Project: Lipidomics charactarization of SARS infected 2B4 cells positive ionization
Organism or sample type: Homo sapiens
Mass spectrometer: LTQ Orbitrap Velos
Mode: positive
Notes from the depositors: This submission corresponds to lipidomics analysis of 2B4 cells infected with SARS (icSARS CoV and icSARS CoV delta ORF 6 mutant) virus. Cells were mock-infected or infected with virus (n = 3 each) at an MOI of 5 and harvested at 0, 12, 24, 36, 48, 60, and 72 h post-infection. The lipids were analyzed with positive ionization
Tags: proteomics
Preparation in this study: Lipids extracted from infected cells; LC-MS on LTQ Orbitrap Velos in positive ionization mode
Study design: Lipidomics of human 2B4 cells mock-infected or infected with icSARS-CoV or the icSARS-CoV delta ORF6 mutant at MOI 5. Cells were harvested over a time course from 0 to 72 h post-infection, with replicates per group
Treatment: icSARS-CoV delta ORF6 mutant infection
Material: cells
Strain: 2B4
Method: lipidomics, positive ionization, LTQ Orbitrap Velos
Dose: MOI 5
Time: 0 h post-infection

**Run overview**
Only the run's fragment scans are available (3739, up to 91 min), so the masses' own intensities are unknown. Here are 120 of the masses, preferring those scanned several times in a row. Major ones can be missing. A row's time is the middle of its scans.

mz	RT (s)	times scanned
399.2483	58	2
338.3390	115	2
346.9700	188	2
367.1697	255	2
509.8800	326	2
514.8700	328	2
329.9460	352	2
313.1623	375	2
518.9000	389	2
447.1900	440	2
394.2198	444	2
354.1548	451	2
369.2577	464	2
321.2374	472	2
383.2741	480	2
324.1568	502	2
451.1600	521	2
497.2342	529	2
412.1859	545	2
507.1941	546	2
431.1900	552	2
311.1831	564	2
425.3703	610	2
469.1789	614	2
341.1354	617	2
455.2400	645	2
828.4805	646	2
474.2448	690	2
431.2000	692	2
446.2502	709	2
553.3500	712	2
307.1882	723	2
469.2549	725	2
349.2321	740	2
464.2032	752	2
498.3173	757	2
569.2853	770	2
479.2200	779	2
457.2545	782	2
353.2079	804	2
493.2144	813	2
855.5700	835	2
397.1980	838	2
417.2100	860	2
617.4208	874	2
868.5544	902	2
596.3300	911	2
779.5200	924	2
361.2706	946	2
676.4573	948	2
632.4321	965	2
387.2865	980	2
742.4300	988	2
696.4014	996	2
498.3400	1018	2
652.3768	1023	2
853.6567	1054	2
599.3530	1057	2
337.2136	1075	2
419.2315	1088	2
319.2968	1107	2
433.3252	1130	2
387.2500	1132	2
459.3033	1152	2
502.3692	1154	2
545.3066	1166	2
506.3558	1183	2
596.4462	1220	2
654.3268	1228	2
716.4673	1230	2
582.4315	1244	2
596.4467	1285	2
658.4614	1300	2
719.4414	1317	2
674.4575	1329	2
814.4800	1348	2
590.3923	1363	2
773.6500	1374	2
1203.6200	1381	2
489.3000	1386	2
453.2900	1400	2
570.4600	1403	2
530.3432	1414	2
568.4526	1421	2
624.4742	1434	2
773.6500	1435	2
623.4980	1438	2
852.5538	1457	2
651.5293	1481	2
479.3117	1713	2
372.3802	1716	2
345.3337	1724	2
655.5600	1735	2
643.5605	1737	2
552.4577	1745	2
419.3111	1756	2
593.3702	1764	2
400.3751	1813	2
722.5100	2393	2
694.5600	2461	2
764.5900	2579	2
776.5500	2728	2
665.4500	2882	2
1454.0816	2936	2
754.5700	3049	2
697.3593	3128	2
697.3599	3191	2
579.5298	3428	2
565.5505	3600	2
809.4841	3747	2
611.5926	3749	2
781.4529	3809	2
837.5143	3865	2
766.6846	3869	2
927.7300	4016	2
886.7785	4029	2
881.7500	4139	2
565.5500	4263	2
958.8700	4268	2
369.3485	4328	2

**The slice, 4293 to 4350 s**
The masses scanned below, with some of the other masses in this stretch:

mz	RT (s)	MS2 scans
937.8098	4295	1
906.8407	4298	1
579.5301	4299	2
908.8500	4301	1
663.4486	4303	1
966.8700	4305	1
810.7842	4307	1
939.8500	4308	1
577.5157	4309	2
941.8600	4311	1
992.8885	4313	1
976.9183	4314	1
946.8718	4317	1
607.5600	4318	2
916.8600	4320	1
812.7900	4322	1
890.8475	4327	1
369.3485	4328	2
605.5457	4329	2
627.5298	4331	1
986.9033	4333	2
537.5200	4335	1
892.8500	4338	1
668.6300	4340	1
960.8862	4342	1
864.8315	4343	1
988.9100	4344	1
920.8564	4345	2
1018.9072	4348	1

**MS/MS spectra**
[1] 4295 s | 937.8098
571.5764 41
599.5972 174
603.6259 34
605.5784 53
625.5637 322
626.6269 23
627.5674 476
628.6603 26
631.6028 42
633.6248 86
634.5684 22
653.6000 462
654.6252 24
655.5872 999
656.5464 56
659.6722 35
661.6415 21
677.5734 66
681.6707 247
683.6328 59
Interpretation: Ion formula probably C59H110NaO6+. A better scan would help confirm this.

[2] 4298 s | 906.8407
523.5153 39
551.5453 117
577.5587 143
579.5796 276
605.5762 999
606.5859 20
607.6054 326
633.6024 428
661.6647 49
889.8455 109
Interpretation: Ion formula probably C57H112NO6+. A better scan would help confirm this.

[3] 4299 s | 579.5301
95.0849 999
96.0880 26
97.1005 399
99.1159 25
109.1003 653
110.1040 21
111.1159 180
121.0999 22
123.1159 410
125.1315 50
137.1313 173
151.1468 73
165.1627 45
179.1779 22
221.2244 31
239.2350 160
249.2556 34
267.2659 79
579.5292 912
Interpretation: The ion is C37H71O4+.
Peak formulas, by exact mass:
- m/z 579.5292 C37H71O4+ (precursor)
- m/z 267.2659 C18H35O+
- m/z 239.2350 C16H31O+
- m/z 165.1627 C12H21+
- m/z 151.1468 C11H19+
- m/z 137.1313 C10H17+
- m/z 125.1315 C9H17+
- m/z 123.1159 C9H15+
- m/z 111.1159 C8H15+
- m/z 109.1003 C8H13+
- m/z 97.1005 C7H13+
- m/z 95.0849 C7H11+

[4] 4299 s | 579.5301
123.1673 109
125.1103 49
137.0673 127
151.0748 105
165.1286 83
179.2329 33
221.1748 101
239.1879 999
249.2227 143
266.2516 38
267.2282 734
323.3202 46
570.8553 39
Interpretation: The ion is C37H71O4+. A better scan would help confirm this.

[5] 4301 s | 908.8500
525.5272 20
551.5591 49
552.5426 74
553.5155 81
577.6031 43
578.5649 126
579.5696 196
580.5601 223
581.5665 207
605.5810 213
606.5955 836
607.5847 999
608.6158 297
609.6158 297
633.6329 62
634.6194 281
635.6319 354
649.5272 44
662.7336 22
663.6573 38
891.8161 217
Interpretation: Ion formula probably C57H112NO6+. What was isolated is the M+2 isotope of that ion.

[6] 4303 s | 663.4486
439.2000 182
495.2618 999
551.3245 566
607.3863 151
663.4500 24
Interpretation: [M+H]+, C42H63O4P, CC(C)(C)c1ccc(OP(=O)(Oc2ccc(C(C)(C)C)cc2C(C)(C)C)Oc2ccc(C(C)(C)C)cc2C(C)(C)C)c(C(C)(C)C)c1, Tris(2,4-di-tert-butylphenyl)phosphate [level 2].
Peak formulas, by exact mass:
- m/z 663.4500 C42H64O4P+ (precursor)
- m/z 607.3863 C38H56O4P+ (C4H8 lost)
- m/z 551.3245 C34H48O4P+ (C8H16 lost)
- m/z 495.2618 C30H40O4P+ (C12H24 lost)
- m/z 439.2000 C26H32O4P+

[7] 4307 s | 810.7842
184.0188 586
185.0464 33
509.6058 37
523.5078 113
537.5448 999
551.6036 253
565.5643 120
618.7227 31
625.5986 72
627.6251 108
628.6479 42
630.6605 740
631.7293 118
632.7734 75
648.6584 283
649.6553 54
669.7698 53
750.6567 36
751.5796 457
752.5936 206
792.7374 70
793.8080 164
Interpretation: Ion formula probably C51H104NO5+.
Peak formulas, by exact mass:
- m/z 648.6584 C43H86NO2+ (C8H18O3 lost)
- m/z 627.6251 C40H83O4+ (C11H21NO lost)

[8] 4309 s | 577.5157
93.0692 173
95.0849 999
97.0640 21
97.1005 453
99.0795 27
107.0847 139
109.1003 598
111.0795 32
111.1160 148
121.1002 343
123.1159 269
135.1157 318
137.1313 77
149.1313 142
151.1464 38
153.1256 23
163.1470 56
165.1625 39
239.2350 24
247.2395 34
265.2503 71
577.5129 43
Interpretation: The ion is C37H69O4+.
Peak formulas, by exact mass:
- m/z 577.5129 C37H69O4+ (precursor)
- m/z 265.2503 C18H33O+
- m/z 163.1470 C12H19+
- m/z 149.1313 C11H17+
- m/z 137.1313 C10H17+
- m/z 135.1157 C10H15+
- m/z 123.1159 C9H15+
- m/z 121.1002 C9H13+
- m/z 111.1160 C8H15+
- m/z 109.1003 C8H13+
- m/z 107.0847 C8H11+
- m/z 97.1005 C7H13+
- m/z 95.0849 C7H11+
- m/z 93.0692 C7H9+

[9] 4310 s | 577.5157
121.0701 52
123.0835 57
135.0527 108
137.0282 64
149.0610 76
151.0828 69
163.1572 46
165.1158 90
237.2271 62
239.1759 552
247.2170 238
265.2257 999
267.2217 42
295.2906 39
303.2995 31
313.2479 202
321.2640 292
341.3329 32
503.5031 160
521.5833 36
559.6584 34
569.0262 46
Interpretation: The ion is C37H69O4+. A better scan would help confirm this.

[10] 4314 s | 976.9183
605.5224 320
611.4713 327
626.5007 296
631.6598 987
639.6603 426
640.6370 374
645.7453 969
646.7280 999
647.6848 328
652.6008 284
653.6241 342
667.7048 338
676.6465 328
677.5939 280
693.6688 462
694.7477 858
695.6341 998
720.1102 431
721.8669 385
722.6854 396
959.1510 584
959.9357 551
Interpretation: Ion formula probably C62H122NO6+.

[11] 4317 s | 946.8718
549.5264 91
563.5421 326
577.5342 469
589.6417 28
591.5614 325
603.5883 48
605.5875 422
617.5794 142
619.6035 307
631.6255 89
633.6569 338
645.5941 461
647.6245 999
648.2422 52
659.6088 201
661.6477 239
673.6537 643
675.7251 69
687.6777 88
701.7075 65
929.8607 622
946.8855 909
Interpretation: Ion formula probably C60H116NO6+.

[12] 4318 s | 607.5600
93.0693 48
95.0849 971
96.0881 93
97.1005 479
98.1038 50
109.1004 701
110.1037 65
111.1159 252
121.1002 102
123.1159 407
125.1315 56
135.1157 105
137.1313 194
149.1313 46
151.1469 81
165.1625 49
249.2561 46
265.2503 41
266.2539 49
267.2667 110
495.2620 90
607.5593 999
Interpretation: The ion is C39H75O4+.
Peak formulas, by exact mass:
- m/z 607.5593 C39H75O4+ (precursor)
- m/z 267.2667 C18H35O+
- m/z 265.2503 C18H33O+
- m/z 249.2561 C18H33+
- m/z 165.1625 C12H21+
- m/z 151.1469 C11H19+
- m/z 149.1313 C11H17+
- m/z 137.1313 C10H17+
- m/z 135.1157 C10H15+
- m/z 125.1315 C9H17+
- m/z 123.1159 C9H15+
- m/z 121.1002 C9H13+
- m/z 111.1159 C8H15+
- m/z 109.1004 C8H13+
- m/z 97.1005 C7H13+
- m/z 95.0849 C7H11+
- m/z 93.0693 C7H9+

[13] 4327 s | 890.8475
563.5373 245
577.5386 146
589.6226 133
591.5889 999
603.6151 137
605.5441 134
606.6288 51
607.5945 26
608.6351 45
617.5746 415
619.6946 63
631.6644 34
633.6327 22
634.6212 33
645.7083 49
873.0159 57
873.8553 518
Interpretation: Ion formula probably C57H112NO5+.
Peak formulas, by exact mass:
- m/z 605.5441 C39H73O4+
- m/z 589.6226 C41H81O+
- m/z 563.5373 C37H71O3+

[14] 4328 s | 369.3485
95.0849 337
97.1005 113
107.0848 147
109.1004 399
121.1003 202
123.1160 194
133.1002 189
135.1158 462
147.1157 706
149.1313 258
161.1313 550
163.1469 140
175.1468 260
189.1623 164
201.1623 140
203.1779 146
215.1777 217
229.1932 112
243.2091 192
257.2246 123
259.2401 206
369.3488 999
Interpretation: The ion is C27H45+. Likely class: Steroids and steroid derivatives.
Peak formulas, by exact mass:
- m/z 369.3488 C27H45+ (precursor)
- m/z 259.2401 C19H31+ (C8H14 lost)
- m/z 257.2246 C19H29+ (C8H16 lost)
- m/z 243.2091 C18H27+ (C9H18 lost)
- m/z 229.1932 C17H25+ (C10H20 lost)
- m/z 215.1777 C16H23+ (C11H22 lost)
- m/z 203.1779 C15H23+ (C12H22 lost)
- m/z 201.1623 C15H21+ (C12H24 lost)
- m/z 189.1623 C14H21+ (C13H24 lost)
- m/z 175.1468 C13H19+ (C14H26 lost)
- m/z 163.1469 C12H19+
- m/z 161.1313 C12H17+
- m/z 149.1313 C11H17+
- m/z 147.1157 C11H15+
- m/z 135.1158 C10H15+
- m/z 133.1002 C10H13+
- m/z 123.1160 C9H15+
- m/z 121.1003 C9H13+
- m/z 109.1004 C8H13+
- m/z 107.0848 C8H11+
- m/z 97.1005 C7H13+
- m/z 95.0849 C7H11+

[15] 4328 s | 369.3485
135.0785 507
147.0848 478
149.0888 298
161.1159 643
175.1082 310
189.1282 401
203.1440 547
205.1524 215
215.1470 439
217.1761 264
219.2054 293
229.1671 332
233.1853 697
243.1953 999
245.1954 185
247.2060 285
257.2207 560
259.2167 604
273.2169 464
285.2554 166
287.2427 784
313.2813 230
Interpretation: The ion is C27H45+. A better scan would help confirm this. Some main peaks are unassigned, so the spectrum may be mixed.

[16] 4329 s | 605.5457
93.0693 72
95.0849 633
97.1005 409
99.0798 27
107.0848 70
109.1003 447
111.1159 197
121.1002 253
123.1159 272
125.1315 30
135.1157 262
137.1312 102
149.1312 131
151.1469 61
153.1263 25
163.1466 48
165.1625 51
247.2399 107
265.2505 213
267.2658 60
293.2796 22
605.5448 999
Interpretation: Ion C39H73O4+, likely [M+H-H2O]+ of C39H74O5; structure open.
Peak formulas, by exact mass:
- m/z 605.5448 C39H73O4+ (precursor)
- m/z 267.2658 C18H35O+
- m/z 265.2505 C18H33O+
- m/z 247.2399 C18H31+
- m/z 165.1625 C12H21+
- m/z 163.1466 C12H19+
- m/z 151.1469 C11H19+
- m/z 149.1312 C11H17+
- m/z 137.1312 C10H17+
- m/z 135.1157 C10H15+
- m/z 125.1315 C9H17+
- m/z 123.1159 C9H15+
- m/z 121.1002 C9H13+
- m/z 111.1159 C8H15+
- m/z 109.1003 C8H13+
- m/z 107.0848 C8H11+
- m/z 99.0798 C6H11O+
- m/z 97.1005 C7H13+
- m/z 95.0849 C7H11+
- m/z 93.0693 C7H9+

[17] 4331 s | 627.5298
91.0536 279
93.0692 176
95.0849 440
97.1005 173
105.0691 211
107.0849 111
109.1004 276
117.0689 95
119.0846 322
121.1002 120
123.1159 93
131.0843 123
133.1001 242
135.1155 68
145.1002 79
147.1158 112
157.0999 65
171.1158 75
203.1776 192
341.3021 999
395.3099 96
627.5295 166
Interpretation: Ion C41H71O4+, likely [M+H-H2O]+ of C41H72O5; structure open.
Peak formulas, by exact mass:
- m/z 627.5295 C41H71O4+ (precursor)
- m/z 341.3021 C21H41O3+
- m/z 203.1776 C15H23+
- m/z 171.1158 C13H15+
- m/z 157.0999 C12H13+
- m/z 147.1158 C11H15+
- m/z 145.1002 C11H13+
- m/z 135.1155 C10H15+
- m/z 133.1001 C10H13+
- m/z 131.0843 C10H11+
- m/z 123.1159 C9H15+
- m/z 121.1002 C9H13+
- m/z 119.0846 C9H11+
- m/z 117.0689 C9H9+
- m/z 109.1004 C8H13+
- m/z 107.0849 C8H11+
- m/z 105.0691 C8H9+
- m/z 97.1005 C7H13+
- m/z 95.0849 C7H11+
- m/z 93.0692 C7H9+
- m/z 91.0536 C7H7+

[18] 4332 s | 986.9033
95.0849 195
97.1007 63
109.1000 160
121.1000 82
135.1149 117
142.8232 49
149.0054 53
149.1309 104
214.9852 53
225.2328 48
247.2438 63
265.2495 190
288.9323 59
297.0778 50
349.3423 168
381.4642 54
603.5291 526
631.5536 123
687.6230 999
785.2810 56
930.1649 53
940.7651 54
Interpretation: Lipid: TG 60:3 (C63H116O6, [M+NH4]+).
Peak formulas, by exact mass:
- m/z 687.6230 C45H83O4+
- m/z 603.5291 C39H71O4+
- m/z 265.2495 C18H33O+
- m/z 149.1309 C11H17+
- m/z 135.1149 C10H15+
- m/z 121.1000 C9H13+
- m/z 109.1000 C8H13+
- m/z 97.1007 C7H13+
- m/z 95.0849 C7H11+

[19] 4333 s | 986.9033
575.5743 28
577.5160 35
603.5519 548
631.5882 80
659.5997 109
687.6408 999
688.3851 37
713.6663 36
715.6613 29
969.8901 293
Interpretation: Ion formula probably C63H120NO6+.

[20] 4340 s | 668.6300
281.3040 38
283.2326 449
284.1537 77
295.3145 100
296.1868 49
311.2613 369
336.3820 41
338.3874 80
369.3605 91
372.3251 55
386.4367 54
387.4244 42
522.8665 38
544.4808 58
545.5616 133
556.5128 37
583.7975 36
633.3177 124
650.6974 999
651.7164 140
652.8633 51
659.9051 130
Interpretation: Ion formula probably C45H82NO2+. A better scan would help confirm this. Some main peaks are unassigned, so the spectrum may be mixed.

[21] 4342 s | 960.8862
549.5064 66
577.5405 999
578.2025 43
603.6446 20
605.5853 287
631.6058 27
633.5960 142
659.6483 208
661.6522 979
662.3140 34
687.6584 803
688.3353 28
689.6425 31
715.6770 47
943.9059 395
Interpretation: Ion formula probably C61H118NO6+.

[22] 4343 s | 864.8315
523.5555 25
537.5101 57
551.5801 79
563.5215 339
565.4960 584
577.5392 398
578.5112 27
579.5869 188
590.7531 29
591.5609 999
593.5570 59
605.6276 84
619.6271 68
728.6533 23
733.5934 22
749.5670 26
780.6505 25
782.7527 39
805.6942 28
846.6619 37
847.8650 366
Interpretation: Ion formula probably C55H110NO5+.

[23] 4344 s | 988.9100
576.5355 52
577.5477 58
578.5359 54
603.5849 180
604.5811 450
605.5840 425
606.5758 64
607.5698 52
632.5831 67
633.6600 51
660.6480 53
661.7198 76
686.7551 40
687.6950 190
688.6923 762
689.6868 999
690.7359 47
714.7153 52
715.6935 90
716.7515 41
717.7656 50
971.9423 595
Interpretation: Ion formula probably C63H120NO6+. What was isolated is the M+2 isotope of that ion.

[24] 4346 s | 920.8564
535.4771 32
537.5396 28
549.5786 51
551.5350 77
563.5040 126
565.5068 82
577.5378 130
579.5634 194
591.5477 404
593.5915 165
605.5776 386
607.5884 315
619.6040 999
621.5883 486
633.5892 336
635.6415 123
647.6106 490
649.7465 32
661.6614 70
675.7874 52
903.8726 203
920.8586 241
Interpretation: Ion formula probably C58H114NO6+.

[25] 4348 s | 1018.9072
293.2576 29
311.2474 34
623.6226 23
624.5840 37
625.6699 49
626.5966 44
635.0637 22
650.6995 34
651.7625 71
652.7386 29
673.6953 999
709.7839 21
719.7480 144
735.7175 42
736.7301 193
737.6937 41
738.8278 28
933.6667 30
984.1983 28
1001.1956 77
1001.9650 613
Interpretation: Ion formula probably C67H120NO5+. Another ion of the same compound would help confirm this.

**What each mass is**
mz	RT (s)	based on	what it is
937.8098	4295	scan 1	tentatively C59H110NaO6+
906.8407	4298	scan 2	tentatively C57H112NO6+
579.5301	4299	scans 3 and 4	C37H71O4+
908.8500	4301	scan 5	perhaps an isotope peak of C57H112NO6+
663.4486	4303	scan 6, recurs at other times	putatively Tris(2,4-di-tert-butylphenyl)phosphate, C42H63O4P [M+H]+, usually a lab contaminant (perhaps background, or a peak's tail)
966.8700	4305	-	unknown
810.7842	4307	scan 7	tentatively C51H104NO5+
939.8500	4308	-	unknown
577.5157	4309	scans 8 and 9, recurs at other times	C37H69O4+ (perhaps background, or a peak's tail)
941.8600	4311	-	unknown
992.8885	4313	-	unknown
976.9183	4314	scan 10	tentatively C62H122NO6+
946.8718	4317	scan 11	tentatively C60H116NO6+
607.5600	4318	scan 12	C39H75O4+
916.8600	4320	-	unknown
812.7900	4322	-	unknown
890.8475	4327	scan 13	tentatively C57H112NO5+
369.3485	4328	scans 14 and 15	C27H45+
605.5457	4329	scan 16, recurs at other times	probably C39H74O5 [M+H-H2O]+ (perhaps background, or a peak's tail)
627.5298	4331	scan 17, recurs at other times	probably C41H72O5 [M+H-H2O]+ (perhaps background, or a peak's tail)
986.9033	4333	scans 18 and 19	TG 60:3, C63H116O6 [M+NH4]+
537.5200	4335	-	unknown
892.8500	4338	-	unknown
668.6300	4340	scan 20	tentatively C45H82NO2+ (the spectrum may be mixed)
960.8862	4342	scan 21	tentatively C61H118NO6+
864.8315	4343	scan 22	tentatively C55H110NO5+
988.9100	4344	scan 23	perhaps an isotope peak of C63H120NO6+
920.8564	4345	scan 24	tentatively C58H114NO6+
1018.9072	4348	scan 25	tentatively C67H120NO5+